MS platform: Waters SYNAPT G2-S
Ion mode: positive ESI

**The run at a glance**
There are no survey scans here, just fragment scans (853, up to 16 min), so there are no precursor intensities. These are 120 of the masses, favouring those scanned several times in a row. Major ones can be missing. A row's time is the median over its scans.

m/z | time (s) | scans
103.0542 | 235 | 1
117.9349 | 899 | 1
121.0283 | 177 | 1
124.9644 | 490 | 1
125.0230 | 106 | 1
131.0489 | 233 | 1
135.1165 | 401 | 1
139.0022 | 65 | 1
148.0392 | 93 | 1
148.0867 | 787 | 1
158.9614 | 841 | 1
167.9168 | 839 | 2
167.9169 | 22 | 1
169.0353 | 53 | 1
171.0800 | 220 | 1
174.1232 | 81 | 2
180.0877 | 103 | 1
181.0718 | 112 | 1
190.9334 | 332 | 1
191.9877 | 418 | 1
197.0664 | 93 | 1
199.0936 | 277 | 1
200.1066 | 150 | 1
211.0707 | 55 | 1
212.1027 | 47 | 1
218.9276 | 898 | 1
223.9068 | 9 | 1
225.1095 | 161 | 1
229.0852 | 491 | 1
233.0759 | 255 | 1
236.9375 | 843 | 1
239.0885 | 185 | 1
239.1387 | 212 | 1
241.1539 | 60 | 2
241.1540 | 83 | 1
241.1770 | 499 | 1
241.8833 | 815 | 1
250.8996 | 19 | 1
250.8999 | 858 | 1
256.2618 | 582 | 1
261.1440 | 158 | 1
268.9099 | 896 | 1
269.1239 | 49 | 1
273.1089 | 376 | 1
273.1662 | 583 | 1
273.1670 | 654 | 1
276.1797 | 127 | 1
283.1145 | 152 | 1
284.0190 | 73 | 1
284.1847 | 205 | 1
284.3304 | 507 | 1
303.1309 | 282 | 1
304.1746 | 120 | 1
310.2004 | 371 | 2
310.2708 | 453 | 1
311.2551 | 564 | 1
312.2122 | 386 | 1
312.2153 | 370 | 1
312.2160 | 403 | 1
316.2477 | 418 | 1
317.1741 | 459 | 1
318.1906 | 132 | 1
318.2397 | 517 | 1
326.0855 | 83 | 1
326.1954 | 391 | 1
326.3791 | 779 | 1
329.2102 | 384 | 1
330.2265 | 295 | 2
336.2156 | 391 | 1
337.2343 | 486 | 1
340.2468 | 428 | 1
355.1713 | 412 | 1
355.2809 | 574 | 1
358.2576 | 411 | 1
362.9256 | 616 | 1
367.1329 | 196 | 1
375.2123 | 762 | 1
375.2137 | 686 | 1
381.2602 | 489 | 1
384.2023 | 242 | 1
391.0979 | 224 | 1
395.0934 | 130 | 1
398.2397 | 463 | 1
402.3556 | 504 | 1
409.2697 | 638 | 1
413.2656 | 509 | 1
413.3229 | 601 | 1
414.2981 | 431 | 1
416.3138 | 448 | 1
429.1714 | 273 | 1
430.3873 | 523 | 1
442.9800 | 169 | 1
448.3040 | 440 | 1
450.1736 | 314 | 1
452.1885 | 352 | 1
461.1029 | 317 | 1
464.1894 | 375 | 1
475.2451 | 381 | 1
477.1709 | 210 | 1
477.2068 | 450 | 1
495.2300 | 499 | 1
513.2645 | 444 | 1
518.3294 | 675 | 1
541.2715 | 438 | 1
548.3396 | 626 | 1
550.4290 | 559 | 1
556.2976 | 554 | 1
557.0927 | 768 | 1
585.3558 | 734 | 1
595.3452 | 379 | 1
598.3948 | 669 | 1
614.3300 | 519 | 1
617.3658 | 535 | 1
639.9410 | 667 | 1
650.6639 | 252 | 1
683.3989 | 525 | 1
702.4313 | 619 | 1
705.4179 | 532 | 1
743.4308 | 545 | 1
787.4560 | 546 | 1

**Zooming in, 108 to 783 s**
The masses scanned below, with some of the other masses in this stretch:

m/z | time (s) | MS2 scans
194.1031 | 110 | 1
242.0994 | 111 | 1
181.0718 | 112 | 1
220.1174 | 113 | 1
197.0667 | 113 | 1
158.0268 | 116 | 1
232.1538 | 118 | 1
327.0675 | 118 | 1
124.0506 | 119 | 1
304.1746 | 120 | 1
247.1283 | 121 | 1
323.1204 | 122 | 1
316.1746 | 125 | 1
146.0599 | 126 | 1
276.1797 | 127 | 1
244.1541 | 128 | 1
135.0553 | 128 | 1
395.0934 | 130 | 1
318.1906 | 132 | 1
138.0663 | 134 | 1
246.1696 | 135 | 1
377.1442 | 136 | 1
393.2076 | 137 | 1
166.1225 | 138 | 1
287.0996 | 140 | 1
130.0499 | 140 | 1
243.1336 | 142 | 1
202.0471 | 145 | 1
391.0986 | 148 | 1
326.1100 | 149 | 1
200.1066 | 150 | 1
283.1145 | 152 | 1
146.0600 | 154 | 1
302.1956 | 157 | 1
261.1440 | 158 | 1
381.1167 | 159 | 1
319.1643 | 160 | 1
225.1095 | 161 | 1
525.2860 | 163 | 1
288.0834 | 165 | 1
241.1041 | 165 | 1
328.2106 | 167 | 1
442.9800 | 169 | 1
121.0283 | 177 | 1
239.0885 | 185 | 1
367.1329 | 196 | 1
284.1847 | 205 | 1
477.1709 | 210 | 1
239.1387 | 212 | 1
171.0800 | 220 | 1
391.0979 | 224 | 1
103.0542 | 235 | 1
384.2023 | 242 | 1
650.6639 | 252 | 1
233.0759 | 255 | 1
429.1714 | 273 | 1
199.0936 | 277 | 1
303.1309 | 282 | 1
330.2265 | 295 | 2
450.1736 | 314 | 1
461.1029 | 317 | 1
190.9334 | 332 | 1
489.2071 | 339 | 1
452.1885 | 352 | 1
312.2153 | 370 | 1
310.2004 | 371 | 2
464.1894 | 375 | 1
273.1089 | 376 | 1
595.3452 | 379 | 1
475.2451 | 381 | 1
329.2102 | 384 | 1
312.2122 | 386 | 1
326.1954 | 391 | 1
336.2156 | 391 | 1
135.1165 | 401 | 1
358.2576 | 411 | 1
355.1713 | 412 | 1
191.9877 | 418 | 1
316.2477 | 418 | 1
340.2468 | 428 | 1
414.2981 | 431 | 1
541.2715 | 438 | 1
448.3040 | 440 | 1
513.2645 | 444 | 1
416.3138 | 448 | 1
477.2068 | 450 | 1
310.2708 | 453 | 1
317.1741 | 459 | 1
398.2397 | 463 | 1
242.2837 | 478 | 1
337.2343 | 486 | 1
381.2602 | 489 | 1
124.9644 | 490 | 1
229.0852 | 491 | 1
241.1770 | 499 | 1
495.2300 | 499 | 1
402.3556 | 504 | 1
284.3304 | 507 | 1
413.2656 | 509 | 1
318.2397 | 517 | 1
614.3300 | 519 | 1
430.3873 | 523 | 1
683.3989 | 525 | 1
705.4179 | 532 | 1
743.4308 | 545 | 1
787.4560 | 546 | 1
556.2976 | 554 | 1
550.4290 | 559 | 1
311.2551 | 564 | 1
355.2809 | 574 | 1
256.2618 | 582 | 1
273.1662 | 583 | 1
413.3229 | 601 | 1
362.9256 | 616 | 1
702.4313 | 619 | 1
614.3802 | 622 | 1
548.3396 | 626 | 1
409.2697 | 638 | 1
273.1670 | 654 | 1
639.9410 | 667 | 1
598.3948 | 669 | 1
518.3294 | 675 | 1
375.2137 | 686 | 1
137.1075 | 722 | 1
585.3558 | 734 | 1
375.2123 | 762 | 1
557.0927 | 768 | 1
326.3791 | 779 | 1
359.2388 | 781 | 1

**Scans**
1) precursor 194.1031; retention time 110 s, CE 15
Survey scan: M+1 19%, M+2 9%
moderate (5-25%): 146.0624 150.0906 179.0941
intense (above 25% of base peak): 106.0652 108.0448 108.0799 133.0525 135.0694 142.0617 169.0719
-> Tentative composition C8H12N5O+. A better scan would help confirm this. Much of the strong signal is not assigned to this ion.

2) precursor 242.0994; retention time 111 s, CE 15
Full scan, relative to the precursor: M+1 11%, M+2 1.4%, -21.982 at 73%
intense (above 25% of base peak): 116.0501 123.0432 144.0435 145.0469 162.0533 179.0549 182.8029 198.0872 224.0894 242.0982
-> Composition C9H17NNaO5+; not identified further. Another ion of the same compound would help confirm this.

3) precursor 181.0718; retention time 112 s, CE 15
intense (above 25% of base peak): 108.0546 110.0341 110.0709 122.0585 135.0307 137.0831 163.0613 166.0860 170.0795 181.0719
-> Likely formula C7H8N4O2 ([M+H]+, ion C7H9N4O2+). Confidence 0.94.
Peak assignments:
108.0546 = C5H6N3+ (C2H3NO2 lost)
110.0341 = C4H4N3O+ (C3H5NO lost)
110.0709 = C5H8N3+ (C2HNO2 lost)
135.0307 = C5H3N4O+ (C2H6O lost)
137.0831 = C6H9N4+ (CO2 lost)
163.0613 = C7H7N4O+ (H2O lost)
181.0719 = C7H9N4O2+ (precursor)
Chance of each structure for C7H8N4O2 [M+H]+:
Theobromine, Cn1cnc2c1c(=O)[nH]c(=O)n2C 16%
Theophylline, Cn1c(=O)c2[nH]cnc2n(C)c1=O 3%
something else 81%

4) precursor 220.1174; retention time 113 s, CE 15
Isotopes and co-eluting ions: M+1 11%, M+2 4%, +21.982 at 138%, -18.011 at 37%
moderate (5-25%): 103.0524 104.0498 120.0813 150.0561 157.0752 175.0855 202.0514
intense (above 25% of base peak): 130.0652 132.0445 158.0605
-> Likely pantothenic acid, CC(C)(CO)C(O)C(=O)NCCC(=O)O (C9H17NO5, [M+H]+). Confidence 0.76.
Peak assignments:
104.0498 = C7H6N+
120.0813 = C8H10N+
130.0652 = C9H8N+
132.0445 = C8H6NO+
150.0561 = C8H8NO2+
Chance of each structure for C9H17NO5 [M+H]+:
pantothenic acid, CC(C)(CO)C(O)C(=O)NCCC(=O)O 76%
3-[(2,4-dihydroxy-4-methylpentanoyl)amino]propanoic acid, CC(C)(O)CC(O)C(=O)NCCC(=O)O 3%
something else 21%

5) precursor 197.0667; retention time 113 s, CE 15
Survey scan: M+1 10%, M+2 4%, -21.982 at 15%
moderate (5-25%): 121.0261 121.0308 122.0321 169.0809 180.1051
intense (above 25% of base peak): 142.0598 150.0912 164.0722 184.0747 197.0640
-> Composition C7H9N4O3+; not identified further. A better scan would help confirm this. Much of the strong signal is not assigned to this ion.

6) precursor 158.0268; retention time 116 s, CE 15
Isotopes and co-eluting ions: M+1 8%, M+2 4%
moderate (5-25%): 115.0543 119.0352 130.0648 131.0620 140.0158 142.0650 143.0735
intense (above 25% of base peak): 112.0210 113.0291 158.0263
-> Likely formula C6H7NO2S ([M+H]+, ion C6H8NO2S+). A better scan would help confirm this. Confidence 0.89.
Peak assignments:
112.0210 = C5H6NS+ (CH2O2 lost)
140.0158 = C6H6NOS+ (H2O lost)
158.0263 = C6H8NO2S+ (precursor)
Chance of each structure for C6H7NO2S [M+H]+:
Cc1ncsc1CC(=O)O 16%
something else 84%

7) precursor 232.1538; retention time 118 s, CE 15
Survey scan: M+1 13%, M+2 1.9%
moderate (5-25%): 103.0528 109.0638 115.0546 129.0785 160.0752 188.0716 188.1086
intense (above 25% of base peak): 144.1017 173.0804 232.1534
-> Tentative composition C11H22NO4+. Confidence 0.66.
Peak assignments:
109.0638 = C7H9O+
115.0546 = C9H7+
144.1017 = C7H14NO2+ (C4H8O2 lost)
173.0804 = C8H13O4+ (C3H9N lost)
232.1534 = C11H22NO4+ (precursor)

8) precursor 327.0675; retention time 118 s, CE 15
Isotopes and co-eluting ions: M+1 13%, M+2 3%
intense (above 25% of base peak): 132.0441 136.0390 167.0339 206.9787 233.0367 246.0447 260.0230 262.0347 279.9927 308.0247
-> Likely calcium adduct ion: CaC12H19N2O4S+. Confidence 0.57.

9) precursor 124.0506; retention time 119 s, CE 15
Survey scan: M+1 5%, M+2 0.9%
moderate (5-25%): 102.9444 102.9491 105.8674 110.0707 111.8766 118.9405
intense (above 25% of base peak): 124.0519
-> Tentative composition C5H6N3O+. Possibly formed in the source.

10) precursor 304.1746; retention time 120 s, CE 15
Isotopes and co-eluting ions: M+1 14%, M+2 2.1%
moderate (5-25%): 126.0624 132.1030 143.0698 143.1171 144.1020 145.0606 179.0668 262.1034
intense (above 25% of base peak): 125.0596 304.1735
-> A weak lead: CAR 7:1;O2, C14H25NO6, [M+H]+. A better scan would help confirm this. Confidence 0.57.
Peak assignments:
125.0596 = C7H9O2+
132.1030 = C6H14NO2+
143.0698 = C7H11O3+
144.1020 = C7H14NO2+
304.1735 = C14H26NO6+ (precursor)

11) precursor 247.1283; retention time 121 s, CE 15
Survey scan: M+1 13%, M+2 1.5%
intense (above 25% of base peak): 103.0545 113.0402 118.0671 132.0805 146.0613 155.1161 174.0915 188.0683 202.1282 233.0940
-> Tentative composition C10H19N2O5+. A better scan would help confirm this. Much of the strong signal is not assigned to this ion.

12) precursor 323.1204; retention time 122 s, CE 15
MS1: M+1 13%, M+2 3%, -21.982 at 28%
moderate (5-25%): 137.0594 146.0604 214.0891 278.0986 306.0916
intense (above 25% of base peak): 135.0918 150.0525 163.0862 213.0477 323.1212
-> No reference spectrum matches. No formula scored well. Neutral losses: CH3NO to 278.0986.

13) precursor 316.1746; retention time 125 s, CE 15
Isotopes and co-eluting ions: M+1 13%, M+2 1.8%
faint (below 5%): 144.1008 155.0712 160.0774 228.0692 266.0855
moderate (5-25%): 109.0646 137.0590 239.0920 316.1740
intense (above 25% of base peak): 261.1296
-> Tentative composition C15H26NO6+. Much of the strong signal is not assigned to this ion.

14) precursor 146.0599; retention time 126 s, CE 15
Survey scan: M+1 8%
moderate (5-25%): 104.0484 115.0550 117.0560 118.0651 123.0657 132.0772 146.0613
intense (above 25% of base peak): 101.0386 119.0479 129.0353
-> Composition C9H8NO+; not identified further. A better scan would help confirm this. Confidence 0.95.
Peak assignments:
101.0386 = C8H5+ (CH3NO lost)
104.0484 = C7H6N+ (C2H2O lost)
118.0651 = C8H8N+ (CO lost)
119.0479 = C8H7O+ (HCN lost)
146.0613 = C9H8NO+ (precursor)

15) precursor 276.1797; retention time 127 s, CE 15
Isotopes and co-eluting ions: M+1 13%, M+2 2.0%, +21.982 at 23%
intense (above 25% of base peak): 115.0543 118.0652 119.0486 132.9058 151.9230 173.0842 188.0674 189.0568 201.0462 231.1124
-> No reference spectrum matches. No formula scored well. Fragments with one fitting formula: 118.0652 C8H8N+, 115.0543 C9H7+.

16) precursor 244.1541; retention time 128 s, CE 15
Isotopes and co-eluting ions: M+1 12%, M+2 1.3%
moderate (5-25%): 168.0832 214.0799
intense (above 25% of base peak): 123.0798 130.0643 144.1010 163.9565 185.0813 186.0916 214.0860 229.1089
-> Tentative composition C12H22NO4+. A better scan would help confirm this. Much of the strong signal is not assigned to this ion.

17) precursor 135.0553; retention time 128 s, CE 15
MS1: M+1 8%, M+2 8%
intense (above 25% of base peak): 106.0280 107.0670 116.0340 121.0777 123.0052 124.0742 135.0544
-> Composition C7H7N2O+; not identified further. A better scan would help confirm this. Much of the strong signal is not assigned to this ion.

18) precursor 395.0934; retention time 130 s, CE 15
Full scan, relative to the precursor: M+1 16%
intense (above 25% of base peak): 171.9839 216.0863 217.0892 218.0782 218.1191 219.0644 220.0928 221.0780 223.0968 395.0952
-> Tentative composition C16H20NaO10+. A better scan would help confirm this.

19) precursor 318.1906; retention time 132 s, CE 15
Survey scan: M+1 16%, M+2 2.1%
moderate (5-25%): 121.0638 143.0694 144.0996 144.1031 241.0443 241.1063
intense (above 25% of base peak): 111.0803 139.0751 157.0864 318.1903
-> Probably CAR 8:1;O2, C15H27NO6, as [M+H]+. Confidence 0.74.
Peak assignments:
111.0803 = C7H11O+
121.0638 = C8H9O+
139.0751 = C8H11O2+
143.0694 = C7H11O3+
144.1031 = C7H14NO2+
157.0864 = C8H13O3+
241.1063 = C12H17O5+
318.1903 = C15H28NO6+ (precursor)

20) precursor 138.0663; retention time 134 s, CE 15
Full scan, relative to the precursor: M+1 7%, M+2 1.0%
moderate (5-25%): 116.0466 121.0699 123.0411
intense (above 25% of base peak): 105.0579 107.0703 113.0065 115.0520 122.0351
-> Composition C6H8N3O+; not identified further. A better scan would help confirm this.

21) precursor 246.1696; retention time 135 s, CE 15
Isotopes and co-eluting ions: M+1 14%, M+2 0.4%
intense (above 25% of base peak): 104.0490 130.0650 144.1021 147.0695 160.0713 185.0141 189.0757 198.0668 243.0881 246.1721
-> Tentative composition C12H24NO4+. A better scan would help confirm this. Much of the strong signal is not assigned to this ion.

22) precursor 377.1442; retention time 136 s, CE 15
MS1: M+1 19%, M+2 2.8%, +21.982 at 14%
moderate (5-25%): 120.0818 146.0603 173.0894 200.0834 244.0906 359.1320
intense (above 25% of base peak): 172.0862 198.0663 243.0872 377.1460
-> Likely Riboflavin, Cc1cc2nc3c(=O)[nH]c(=O)nc-3n(CC(O)C(O)C(O)CO)c2cc1C (C17H20N4O6, [M+H]+). Confidence 0.87.
Peak assignments:
120.0818 = C8H10N+
146.0603 = C9H8NO+
172.0862 = C10H10N3+
198.0663 = C11H8N3O+
377.1460 = C17H21N4O6+ (precursor)
Chance of each structure for C17H20N4O6 [M+H]+:
Riboflavin, Cc1cc2nc3c(=O)[nH]c(=O)nc-3n(CC(O)C(O)C(O)CO)c2cc1C 87%
something else 13%

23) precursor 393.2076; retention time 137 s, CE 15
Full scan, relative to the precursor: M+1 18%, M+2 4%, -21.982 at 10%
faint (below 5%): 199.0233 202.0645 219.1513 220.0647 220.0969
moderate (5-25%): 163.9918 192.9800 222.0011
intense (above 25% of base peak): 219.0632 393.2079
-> Tentative composition C16H34NaO9+. Another ion of the same compound would help confirm this.

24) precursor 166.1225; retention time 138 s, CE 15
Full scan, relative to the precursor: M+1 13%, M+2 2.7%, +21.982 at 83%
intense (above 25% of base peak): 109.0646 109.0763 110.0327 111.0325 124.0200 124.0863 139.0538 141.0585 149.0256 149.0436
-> Tentative composition C10H16NO+. A better scan would help confirm this. Much of the strong signal is not assigned to this ion.

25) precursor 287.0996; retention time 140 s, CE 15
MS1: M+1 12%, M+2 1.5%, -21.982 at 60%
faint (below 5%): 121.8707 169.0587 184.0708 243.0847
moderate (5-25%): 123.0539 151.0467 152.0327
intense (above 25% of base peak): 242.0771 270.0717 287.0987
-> [M+Na]+ of C13H16N2O4; a weak lead is Phenylacetylglutamine, NC(=O)CCC(NC(=O)Cc1ccccc1)C(=O)O or something close to it. Confidence 0.65.
Peak assignments:
123.0539 = C4H8N2NaO+
151.0467 = C5H8N2NaO2+
152.0327 = C5H7NNaO3+
169.0587 = C5H10N2NaO3+
242.0771 = C12H13NNaO3+ (CH3NO lost)
270.0717 = C13H13NNaO4+ (NH3 lost)
287.0987 = C13H16N2NaO4+ (precursor)
Chance of each structure for C13H16N2O4 [M+Na]+:
Phenylacetylglutamine, NC(=O)CCC(NC(=O)Cc1ccccc1)C(=O)O 32%
Phenylacetylisoglutamine, NC(=O)C(CCC(=O)O)NC(=O)Cc1ccccc1 6%
something else 62%

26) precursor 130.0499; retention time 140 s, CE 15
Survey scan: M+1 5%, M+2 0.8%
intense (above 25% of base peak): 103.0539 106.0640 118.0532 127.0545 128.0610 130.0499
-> Composition C5H8NO3+; not identified further. Possibly formed in the source. Much of the strong signal is not assigned to this ion.

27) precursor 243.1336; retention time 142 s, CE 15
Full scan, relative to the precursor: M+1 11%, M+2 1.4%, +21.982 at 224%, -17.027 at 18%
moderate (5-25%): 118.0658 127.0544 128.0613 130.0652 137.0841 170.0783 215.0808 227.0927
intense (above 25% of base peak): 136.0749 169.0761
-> Likely formula C11H18N2O4 ([M+H]+, ion C11H19N2O4+). Confidence 0.84. Likely class: Carboxylic acids and derivatives. A better scan would help confirm this.
Peak assignments:
118.0658 = C8H8N+
127.0544 = C10H7+
130.0652 = C9H8N+
136.0749 = C8H10NO+
Chance of each structure for C11H18N2O4 [M+H]+:
C=CCCCC(=O)NC(CCC(N)=O)C(=O)O (in silico) 11%
something else 89%

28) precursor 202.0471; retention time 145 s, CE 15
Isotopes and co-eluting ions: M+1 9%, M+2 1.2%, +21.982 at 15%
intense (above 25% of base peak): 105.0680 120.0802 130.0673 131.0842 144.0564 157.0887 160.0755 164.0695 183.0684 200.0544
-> Tentative composition C9H9NNaO3+. Another ion of the same compound would help confirm this. Much of the strong signal is not assigned to this ion.

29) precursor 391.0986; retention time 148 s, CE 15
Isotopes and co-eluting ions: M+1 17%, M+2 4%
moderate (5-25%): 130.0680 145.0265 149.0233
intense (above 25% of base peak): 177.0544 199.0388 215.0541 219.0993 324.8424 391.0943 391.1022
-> Tentative composition C17H20NaO9+. A better scan would help confirm this.

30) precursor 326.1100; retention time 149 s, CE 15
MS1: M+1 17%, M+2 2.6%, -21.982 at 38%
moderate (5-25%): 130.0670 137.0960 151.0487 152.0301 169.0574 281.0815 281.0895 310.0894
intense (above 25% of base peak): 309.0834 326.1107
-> Likely indol-3-ylacetylglutamine, NC(=O)CCC(NC(=O)Cc1c[nH]c2ccccc12)C(=O)O (C15H17N3O4, [M+Na]+). A better scan would help confirm this. Confidence 0.70.
Peak assignments:
137.0960 = C9H13O+
151.0487 = C5H8N2NaO2+
169.0574 = C5H10N2NaO3+
281.0895 = C14H14N2NaO3+ (CH3NO lost)
309.0834 = C15H14N2NaO4+ (NH3 lost)
326.1107 = C15H17N3NaO4+ (precursor)
Chance of each structure for C15H17N3O4 [M+Na]+:
indol-3-ylacetylglutamine, NC(=O)CCC(NC(=O)Cc1c[nH]c2ccccc12)C(=O)O 70%
NC(=O)CCC(NC(=O)Cc1cc2ccccc2[nH]1)C(=O)O 3%
something else 27%

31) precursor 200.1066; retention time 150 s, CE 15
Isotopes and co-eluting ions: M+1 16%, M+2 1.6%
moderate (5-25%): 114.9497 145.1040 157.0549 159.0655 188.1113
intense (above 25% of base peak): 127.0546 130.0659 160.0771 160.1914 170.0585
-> Tentative composition C13H14NO+. Much of the strong signal is not assigned to this ion.

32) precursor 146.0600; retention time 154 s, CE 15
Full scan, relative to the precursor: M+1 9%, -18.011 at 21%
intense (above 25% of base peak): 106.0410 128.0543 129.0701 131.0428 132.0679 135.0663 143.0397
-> Tentative composition C9H8NO+. Much of the strong signal is not assigned to this ion.

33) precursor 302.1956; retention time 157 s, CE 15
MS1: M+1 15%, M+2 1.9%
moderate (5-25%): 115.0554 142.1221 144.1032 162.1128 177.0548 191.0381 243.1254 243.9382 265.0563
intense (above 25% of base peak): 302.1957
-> Tentative composition C15H28NO5+.

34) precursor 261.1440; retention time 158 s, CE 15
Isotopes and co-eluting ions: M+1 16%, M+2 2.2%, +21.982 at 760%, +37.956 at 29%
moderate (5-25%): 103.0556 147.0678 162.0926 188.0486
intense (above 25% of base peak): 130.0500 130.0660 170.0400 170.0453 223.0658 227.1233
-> Composition C11H21N2O5+; not identified further. A better scan would help confirm this. Much of the strong signal is not assigned to this ion.

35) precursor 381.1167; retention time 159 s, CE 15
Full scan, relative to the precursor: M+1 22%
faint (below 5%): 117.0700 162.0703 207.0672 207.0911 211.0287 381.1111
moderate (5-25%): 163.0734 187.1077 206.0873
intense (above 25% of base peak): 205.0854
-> Tentative composition C18H21O9+. A better scan would help confirm this. Confidence 0.73.
Peak assignments:
205.0854 = C12H13O3+

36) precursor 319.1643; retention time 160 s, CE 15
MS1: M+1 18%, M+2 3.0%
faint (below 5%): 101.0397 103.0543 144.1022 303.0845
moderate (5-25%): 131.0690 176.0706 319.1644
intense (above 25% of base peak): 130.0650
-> [M+H]+ of C17H22N2O4; best candidate, uncertain: C[N+](C)(C)CC(CC(=O)[O-])OC(=O)Cc1c[nH]c2ccccc12. Confidence 0.59.
Peak assignments:
130.0650 = C9H8N+
176.0706 = C10H10NO2+
319.1644 = C17H23N2O4+ (precursor)
Chance of each structure for C17H22N2O4 [M+H]+:
C[N+](C)(C)CC(CC(=O)[O-])OC(=O)Cc1c[nH]c2ccccc12 59%
something else 41%

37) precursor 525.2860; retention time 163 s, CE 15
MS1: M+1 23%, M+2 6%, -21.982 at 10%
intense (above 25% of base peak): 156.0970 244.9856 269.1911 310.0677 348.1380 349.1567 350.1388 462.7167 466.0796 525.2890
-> Tentative composition C22H46NaO12+. Another ion of the same compound would help confirm this. Much of the strong signal is not assigned to this ion.

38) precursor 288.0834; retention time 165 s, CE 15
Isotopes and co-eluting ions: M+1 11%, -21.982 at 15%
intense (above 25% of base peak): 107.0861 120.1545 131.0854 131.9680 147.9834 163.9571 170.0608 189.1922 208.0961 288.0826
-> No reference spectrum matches. No formula scored well. Fragments with one fitting formula: 107.0861 C8H11+.

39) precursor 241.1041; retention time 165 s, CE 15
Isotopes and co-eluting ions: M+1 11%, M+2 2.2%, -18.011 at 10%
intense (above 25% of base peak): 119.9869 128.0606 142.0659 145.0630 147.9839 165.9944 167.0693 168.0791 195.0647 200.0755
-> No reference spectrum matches. No formula scored well.

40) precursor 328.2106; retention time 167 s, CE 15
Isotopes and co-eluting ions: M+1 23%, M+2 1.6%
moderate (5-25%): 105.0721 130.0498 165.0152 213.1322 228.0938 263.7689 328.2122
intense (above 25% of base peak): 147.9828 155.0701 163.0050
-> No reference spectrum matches. No formula scored well. Fragments with one fitting formula: 130.0498 C5H8NO3+.

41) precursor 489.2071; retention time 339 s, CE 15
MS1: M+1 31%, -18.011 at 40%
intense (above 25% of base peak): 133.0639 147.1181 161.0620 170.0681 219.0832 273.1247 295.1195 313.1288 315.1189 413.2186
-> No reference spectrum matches. No formula scored well. Fragments with one fitting formula: 147.1181 C11H15+.

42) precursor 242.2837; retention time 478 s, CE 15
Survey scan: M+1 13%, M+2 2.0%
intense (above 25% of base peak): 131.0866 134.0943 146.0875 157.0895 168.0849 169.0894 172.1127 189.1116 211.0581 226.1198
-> Tentative composition C16H36N+. Much of the strong signal is not assigned to this ion.

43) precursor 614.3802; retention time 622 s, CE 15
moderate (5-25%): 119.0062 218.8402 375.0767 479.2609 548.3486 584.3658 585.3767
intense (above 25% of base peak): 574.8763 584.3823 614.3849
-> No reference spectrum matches. No formula scored well. The spectrum may be mixed.

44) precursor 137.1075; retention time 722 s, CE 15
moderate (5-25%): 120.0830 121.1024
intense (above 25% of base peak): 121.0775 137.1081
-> Likely formula C8H12N2 ([M+H]+, ion C8H13N2+). Confidence 0.75. The spectrum may be mixed.
Peak assignments:
121.0775 = C7H9N2+ (CH4 lost)
137.1081 = C8H13N2+ (precursor)
Chance of each structure for C8H12N2 [M+H]+:
2-Isopropyl-5-methylpyrazine, Cc1cnc(C(C)C)cn1 30%
5-Ethyl-2,3-dimethylpyrazine, CCc1cnc(C)c(C)n1 20%
1,3,5-trimethylpyridin-2-imine, Cc1cc(C)c(=N)n(C)c1 10%
something else 40%

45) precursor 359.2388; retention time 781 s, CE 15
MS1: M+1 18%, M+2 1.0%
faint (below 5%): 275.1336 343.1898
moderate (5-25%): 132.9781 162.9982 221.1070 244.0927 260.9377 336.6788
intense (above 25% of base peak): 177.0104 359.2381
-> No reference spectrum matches. No formula scored well.

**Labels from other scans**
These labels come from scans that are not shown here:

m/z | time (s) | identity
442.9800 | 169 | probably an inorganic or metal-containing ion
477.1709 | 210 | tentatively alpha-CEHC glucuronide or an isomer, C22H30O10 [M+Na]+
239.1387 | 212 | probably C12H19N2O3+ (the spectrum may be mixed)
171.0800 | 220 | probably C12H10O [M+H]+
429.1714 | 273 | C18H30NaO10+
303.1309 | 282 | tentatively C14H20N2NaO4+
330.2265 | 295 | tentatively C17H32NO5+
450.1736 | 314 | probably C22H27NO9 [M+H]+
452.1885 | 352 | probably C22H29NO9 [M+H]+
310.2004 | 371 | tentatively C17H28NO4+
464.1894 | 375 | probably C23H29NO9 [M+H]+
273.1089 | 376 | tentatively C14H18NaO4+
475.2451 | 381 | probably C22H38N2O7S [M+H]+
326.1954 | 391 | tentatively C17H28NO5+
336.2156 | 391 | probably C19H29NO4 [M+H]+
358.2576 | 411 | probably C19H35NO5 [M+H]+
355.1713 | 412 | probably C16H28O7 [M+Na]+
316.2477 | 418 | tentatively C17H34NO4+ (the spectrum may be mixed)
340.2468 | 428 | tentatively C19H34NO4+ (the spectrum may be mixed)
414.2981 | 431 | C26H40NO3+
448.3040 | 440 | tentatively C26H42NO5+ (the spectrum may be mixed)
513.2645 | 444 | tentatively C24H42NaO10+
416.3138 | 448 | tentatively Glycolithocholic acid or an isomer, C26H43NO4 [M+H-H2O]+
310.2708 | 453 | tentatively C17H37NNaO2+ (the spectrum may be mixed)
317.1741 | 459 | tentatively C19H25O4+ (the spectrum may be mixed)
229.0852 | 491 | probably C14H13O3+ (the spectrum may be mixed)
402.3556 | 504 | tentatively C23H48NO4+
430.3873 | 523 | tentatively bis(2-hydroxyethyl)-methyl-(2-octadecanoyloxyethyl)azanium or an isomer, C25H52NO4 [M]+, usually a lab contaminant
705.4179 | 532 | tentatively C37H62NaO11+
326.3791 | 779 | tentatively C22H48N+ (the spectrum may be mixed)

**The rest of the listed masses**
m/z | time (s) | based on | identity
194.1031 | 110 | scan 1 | tentatively C8H12N5O+ (the spectrum may be mixed)
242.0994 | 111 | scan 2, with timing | probably [M+Na]+ of the molecule that gives 220.1174 (likely pantothenic acid)
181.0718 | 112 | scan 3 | probably C7H8N4O2 [M+H]+
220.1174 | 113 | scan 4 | likely pantothenic acid, C9H17NO5 [M+H]+
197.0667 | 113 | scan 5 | probably C7H9N4O3+ (the spectrum may be mixed)
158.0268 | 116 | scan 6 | probably C6H7NO2S [M+H]+
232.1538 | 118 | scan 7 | tentatively C11H22NO4+
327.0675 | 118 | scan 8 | probably a calcium adduct ion
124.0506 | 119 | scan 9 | tentatively C5H6N3O+
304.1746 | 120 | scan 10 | tentatively CAR 7:1;O2, C14H25NO6 [M+H]+
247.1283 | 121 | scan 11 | tentatively C10H19N2O5+ (the spectrum may be mixed)
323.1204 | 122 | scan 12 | unassigned
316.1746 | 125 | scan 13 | tentatively C15H26NO6+ (the spectrum may be mixed)
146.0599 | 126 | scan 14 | probably C9H8NO+
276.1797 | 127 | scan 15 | unassigned
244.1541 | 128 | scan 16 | tentatively C12H22NO4+ (the spectrum may be mixed)
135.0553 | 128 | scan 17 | probably C7H7N2O+ (the spectrum may be mixed)
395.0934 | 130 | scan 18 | tentatively C16H20NaO10+
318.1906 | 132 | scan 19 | likely CAR 8:1;O2, C15H27NO6 [M+H]+
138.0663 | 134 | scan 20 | probably C6H8N3O+
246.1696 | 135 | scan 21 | tentatively C12H24NO4+ (the spectrum may be mixed)
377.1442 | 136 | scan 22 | likely Riboflavin, C17H20N4O6 [M+H]+
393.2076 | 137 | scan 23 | tentatively C16H34NaO9+
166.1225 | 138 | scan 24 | tentatively C10H16NO+ (the spectrum may be mixed)
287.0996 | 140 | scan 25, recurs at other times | tentatively Phenylacetylglutamine or an isomer, C13H16N2O4 [M+Na]+ (perhaps background, or a peak's tail)
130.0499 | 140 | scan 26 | probably C5H8NO3+ (the spectrum may be mixed)
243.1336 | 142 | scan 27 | probably C11H18N2O4 [M+H]+
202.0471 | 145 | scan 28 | tentatively C9H9NNaO3+ (the spectrum may be mixed)
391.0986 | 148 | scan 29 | tentatively C17H20NaO9+
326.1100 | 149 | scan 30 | likely indol-3-ylacetylglutamine, C15H17N3O4 [M+Na]+
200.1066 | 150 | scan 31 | tentatively C13H14NO+ (the spectrum may be mixed)
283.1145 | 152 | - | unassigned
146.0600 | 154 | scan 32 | tentatively C9H8NO+ (the spectrum may be mixed)
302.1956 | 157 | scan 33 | tentatively C15H28NO5+
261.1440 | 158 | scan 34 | probably C11H21N2O5+ (the spectrum may be mixed)
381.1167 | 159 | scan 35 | tentatively C18H21O9+
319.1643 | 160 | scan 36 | tentatively C[N+](C)(C)CC(CC(=O)[O-])OC(=O)Cc1c[nH]c2ccccc12, C17H22N2O4 [M+H]+
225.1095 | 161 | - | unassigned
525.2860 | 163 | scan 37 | tentatively C22H46NaO12+ (the spectrum may be mixed)
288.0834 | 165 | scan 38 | unassigned
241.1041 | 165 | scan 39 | unassigned
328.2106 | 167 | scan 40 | unassigned
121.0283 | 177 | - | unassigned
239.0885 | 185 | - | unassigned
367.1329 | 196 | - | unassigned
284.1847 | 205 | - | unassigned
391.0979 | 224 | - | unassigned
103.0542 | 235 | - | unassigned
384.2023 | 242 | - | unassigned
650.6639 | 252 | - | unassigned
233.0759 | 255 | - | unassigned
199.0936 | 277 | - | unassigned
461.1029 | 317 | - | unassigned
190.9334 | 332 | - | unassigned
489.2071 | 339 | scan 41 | unassigned
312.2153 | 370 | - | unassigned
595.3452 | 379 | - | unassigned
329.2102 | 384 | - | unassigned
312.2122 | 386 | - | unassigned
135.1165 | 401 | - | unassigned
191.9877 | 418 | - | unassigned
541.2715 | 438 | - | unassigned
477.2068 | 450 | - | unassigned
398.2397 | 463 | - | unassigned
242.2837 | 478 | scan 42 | tentatively C16H36N+ (the spectrum may be mixed)
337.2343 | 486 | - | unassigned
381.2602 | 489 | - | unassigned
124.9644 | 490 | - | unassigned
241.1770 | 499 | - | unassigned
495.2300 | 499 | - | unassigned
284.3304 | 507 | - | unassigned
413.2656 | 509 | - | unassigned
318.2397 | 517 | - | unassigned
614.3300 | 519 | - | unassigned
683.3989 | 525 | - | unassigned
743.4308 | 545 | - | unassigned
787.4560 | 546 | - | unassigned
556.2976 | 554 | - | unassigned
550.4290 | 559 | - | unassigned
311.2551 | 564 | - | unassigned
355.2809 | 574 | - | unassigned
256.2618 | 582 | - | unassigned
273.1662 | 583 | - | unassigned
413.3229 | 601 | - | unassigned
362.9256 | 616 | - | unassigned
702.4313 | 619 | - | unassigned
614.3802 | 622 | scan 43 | unassigned
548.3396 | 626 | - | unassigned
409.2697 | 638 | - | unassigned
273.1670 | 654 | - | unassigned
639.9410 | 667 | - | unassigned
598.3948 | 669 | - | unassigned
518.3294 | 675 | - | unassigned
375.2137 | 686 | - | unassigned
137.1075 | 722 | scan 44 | probably C8H12N2 [M+H]+ (the spectrum may be mixed)
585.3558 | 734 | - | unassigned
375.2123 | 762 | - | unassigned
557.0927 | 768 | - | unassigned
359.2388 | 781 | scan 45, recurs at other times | unassigned (perhaps background, or a peak's tail)

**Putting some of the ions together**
- At 113 s, 2 masses probably come from one molecule, likely pantothenic acid (C9H17NO5): 220.1174 [M+H]+ and 242.0994 [M+Na]+.